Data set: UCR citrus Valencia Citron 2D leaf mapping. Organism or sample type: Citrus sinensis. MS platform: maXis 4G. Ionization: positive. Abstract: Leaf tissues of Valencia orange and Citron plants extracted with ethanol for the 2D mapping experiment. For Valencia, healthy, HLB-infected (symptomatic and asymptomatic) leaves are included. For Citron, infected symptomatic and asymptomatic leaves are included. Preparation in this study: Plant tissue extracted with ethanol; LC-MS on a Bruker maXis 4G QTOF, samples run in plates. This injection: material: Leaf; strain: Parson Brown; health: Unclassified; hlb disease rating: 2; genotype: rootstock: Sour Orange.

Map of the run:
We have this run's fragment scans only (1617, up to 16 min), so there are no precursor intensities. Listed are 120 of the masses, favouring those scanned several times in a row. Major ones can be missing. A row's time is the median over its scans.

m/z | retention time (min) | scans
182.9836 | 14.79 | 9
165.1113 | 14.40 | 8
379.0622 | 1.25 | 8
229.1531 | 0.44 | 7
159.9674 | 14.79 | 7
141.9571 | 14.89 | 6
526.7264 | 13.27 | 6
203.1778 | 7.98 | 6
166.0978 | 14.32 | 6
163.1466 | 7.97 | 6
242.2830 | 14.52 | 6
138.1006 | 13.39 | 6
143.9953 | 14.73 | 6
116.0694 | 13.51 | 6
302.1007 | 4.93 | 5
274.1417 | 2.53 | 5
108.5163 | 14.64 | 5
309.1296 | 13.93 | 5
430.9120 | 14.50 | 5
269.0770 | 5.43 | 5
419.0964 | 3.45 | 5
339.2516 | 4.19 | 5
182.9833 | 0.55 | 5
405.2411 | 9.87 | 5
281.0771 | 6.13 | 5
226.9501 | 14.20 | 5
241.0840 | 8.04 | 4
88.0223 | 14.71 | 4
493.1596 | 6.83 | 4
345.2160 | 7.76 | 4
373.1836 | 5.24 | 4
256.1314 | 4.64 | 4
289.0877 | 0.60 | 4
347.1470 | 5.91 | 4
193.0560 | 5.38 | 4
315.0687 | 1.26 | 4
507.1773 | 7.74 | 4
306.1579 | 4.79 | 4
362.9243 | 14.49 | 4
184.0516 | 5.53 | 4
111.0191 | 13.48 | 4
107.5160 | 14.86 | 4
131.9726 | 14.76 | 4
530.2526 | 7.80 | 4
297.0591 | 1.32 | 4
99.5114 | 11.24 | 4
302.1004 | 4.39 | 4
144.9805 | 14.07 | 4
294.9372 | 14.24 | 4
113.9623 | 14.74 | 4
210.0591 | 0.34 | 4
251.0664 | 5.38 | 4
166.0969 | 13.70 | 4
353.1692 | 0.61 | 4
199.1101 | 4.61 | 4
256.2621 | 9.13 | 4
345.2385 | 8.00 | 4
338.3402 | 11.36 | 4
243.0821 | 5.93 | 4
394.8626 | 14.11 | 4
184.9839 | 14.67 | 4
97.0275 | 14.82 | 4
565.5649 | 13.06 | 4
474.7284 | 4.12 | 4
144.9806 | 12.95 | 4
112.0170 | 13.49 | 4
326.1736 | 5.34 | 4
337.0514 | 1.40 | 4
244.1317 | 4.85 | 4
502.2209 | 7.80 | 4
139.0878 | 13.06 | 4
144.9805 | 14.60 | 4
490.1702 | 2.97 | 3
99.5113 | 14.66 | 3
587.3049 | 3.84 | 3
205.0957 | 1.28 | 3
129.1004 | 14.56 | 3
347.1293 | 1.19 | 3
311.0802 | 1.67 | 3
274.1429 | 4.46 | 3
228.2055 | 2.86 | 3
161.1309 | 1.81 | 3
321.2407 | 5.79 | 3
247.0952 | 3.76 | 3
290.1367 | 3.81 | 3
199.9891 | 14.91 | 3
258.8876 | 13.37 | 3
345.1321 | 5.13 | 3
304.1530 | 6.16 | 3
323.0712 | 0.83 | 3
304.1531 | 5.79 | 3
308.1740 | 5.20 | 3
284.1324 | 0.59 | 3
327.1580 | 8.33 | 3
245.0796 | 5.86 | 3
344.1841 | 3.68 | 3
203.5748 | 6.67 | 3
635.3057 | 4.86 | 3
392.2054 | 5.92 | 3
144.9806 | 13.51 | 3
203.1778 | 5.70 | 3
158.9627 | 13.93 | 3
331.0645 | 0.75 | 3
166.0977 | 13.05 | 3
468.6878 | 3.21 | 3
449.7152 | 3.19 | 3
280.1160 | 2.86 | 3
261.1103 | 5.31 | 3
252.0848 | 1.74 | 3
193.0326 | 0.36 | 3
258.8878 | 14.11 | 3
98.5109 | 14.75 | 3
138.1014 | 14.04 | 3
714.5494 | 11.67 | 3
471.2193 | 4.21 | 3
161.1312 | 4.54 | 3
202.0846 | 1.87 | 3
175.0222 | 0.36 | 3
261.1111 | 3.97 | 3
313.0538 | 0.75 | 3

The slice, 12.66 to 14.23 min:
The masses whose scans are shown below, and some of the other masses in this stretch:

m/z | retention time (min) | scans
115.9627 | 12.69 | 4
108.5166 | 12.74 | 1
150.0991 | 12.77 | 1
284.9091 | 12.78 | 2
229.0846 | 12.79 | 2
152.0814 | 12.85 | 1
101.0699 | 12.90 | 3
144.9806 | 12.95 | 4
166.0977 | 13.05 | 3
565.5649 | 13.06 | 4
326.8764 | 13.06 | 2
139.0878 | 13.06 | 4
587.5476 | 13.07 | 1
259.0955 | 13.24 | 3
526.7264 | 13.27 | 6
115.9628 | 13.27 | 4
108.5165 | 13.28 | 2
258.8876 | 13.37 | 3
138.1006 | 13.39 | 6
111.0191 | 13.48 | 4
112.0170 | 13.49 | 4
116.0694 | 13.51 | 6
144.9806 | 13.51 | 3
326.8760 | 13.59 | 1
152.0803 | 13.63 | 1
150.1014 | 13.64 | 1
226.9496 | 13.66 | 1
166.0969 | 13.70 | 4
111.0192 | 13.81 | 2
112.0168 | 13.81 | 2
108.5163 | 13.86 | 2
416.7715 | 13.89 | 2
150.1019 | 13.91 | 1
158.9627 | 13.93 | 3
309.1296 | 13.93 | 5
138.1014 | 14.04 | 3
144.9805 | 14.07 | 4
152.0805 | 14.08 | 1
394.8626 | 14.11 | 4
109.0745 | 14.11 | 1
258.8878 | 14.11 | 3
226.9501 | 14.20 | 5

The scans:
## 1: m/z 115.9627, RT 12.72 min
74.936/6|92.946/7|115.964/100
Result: Reads as inorganic or metal-containing ion. A better scan would help confirm this.

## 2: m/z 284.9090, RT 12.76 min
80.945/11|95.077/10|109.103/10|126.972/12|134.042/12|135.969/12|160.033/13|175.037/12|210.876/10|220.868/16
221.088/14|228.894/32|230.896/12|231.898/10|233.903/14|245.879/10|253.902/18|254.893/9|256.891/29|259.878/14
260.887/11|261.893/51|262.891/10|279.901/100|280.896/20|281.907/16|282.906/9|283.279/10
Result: Reads as inorganic or metal-containing ion. A better scan would help confirm this.

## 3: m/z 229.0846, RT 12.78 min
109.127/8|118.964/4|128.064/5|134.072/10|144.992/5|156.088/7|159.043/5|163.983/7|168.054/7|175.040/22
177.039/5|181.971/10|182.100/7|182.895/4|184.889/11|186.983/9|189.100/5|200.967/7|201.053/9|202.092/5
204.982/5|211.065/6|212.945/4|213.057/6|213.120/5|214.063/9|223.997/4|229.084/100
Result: Composition C14H13O3+; not identified further. A better scan would help confirm this.

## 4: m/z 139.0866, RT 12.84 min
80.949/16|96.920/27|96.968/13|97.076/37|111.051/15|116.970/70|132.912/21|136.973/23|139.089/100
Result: Tentative composition C7H11N2O+. A better scan would help confirm this.

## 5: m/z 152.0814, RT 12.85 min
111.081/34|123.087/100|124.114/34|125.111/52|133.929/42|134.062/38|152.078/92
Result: Tentative composition C7H10N3O+. A better scan would help confirm this.

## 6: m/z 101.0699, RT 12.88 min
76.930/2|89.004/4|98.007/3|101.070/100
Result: Tentative composition C4H9N2O+. A better scan would help confirm this.

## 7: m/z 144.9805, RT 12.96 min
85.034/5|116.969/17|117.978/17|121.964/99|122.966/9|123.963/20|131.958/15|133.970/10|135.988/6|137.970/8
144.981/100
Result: Reads as inorganic or metal-containing ion.

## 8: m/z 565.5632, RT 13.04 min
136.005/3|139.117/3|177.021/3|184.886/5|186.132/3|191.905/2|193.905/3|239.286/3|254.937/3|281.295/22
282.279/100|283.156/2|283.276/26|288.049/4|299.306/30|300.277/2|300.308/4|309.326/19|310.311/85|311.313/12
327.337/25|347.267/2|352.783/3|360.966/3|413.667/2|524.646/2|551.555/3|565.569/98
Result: [M+H]+ of C36H72N2O2; probably N-[2-(hexadecanoylamino)ethyl]octadecanamide, CCCCCCCCCCCCCCCCCC(=O)NCCNC(=O)CCCCCCCCCCCCCCC or a near isomer.
Fragment ions:
- m/z 565.569 C36H73N2O2+ (precursor)
- m/z 327.337 C20H43N2O+
- m/z 310.311 C20H40NO+
- m/z 309.326 C20H41N2+
- m/z 299.306 C18H39N2O+
- m/z 283.276 C17H35N2O+
- m/z 282.279 C18H36NO+
- m/z 281.295 C18H37N2+

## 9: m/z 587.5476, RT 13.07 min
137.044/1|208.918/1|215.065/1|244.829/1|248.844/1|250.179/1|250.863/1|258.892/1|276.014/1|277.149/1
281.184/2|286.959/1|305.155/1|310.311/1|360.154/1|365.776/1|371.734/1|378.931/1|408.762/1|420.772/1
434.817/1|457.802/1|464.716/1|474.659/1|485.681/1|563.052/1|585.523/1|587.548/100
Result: Appears at about the same time as scan 8, and together they fit one molecule, C36H72N2O2, as [M+H]+ there and [M+Na]+ here. The ion is then C36H72N2NaO2+.

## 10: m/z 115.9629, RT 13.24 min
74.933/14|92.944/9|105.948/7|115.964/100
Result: Reads as inorganic or metal-containing ion.

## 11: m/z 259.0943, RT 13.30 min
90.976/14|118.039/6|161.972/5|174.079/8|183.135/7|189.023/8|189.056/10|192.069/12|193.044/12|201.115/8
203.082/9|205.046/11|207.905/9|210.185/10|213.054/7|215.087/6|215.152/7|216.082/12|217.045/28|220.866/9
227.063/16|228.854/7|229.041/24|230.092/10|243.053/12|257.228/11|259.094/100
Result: Tentative composition C15H15O4+. A better scan would help confirm this. Much of the strong signal is not assigned to this ion.

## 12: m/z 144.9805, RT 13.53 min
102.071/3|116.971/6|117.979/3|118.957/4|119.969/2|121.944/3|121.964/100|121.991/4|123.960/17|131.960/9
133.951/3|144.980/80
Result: Reads as inorganic or metal-containing ion.

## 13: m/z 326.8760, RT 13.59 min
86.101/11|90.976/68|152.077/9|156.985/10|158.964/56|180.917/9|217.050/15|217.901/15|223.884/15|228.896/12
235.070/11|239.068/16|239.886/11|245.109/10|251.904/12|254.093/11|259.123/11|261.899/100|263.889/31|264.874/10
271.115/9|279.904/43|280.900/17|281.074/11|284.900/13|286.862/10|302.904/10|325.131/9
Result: Reads as inorganic or metal-containing ion. A better scan would help confirm this.

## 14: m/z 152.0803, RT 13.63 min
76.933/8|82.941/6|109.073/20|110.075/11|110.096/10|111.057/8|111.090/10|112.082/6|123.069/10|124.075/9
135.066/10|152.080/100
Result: Tentative composition C7H10N3O+. A better scan would help confirm this.

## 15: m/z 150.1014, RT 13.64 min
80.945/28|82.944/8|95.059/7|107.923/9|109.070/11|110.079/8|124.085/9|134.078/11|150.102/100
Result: Composition C8H12N3+; not identified further. A better scan would help confirm this.

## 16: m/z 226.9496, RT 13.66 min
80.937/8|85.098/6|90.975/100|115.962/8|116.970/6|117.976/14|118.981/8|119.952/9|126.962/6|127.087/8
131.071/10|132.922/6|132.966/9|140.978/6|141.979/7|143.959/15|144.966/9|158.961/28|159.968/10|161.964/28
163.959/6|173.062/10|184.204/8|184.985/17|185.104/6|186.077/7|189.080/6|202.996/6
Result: Reads as salt cluster ion. A better scan would help confirm this.

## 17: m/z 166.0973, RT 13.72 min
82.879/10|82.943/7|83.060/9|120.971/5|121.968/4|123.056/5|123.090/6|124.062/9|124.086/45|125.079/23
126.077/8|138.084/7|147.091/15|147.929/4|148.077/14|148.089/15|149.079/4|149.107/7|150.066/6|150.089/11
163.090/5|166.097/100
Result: Composition C8H12N3O+; not identified further. A better scan would help confirm this.

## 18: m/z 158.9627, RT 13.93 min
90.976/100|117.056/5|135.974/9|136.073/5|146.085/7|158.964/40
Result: Reads as salt cluster ion. A better scan would help confirm this.

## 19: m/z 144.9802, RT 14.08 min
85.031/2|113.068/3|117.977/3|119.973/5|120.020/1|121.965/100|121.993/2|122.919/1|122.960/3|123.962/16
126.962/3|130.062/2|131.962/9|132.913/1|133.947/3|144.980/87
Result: Reads as inorganic or metal-containing ion.

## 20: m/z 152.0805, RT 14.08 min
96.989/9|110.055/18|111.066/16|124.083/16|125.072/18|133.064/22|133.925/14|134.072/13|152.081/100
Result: Tentative composition C7H10N3O+. A better scan would help confirm this.

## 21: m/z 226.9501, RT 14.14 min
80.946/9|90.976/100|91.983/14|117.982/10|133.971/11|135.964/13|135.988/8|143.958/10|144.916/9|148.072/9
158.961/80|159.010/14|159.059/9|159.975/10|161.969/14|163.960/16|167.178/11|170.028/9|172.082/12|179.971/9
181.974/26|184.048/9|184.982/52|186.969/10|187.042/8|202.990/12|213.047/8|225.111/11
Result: Reads as salt cluster ion. A better scan would help confirm this.

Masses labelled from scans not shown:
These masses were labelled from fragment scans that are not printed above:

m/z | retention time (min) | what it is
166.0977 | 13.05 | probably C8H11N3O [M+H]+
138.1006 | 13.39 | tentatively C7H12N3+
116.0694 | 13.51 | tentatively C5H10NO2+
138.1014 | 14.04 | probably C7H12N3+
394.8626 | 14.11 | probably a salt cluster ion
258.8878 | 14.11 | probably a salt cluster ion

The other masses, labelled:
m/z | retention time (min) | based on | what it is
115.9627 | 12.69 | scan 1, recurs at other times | probably an inorganic or metal-containing ion (perhaps background, or a peak's tail)
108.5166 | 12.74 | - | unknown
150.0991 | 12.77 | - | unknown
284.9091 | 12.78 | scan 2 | probably an inorganic or metal-containing ion
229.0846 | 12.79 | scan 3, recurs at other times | probably C14H13O3+ (perhaps background, or a peak's tail)
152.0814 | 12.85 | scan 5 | tentatively C7H10N3O+
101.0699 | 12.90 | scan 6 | tentatively C4H9N2O+
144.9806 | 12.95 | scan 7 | probably an inorganic or metal-containing ion
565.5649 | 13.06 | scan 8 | likely N-[2-(hexadecanoylamino)ethyl]octadecanamide or an isomer, C36H72N2O2 [M+H]+, usually a lab contaminant
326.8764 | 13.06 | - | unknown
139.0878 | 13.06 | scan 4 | tentatively C7H11N2O+
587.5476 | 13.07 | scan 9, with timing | probably [M+Na]+ of the molecule that gives 565.5649 (likely N-[2-(hexadecanoylamino)ethyl]octadecanamide or an isomer), usually a lab contaminant
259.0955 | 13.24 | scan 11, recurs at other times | tentatively C15H15O4+ (the spectrum may be mixed) (perhaps background, or a peak's tail)
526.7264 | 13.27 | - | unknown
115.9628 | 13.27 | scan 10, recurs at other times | probably an inorganic or metal-containing ion (perhaps background, or a peak's tail)
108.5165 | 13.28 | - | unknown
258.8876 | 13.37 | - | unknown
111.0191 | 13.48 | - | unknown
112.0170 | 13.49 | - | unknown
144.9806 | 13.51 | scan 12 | probably an inorganic or metal-containing ion
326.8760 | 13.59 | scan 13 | probably an inorganic or metal-containing ion
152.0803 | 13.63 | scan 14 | tentatively C7H10N3O+
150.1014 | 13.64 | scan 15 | probably C8H12N3+
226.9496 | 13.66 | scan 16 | probably a salt cluster ion
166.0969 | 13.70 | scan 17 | probably C8H12N3O+
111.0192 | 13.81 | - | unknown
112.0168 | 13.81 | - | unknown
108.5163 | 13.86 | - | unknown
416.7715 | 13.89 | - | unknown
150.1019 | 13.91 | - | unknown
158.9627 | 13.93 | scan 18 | probably a salt cluster ion
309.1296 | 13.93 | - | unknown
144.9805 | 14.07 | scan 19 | probably an inorganic or metal-containing ion
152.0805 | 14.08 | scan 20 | tentatively C7H10N3O+
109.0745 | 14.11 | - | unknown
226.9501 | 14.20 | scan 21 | probably a salt cluster ion

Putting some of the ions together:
- At 13.06 min, 2 masses probably come from one molecule, likely N-[2-(hexadecanoylamino)ethyl]octadecanamide or an isomer (C36H72N2O2), usually a lab contaminant: 565.5649 [M+H]+ and 587.5476 [M+Na]+.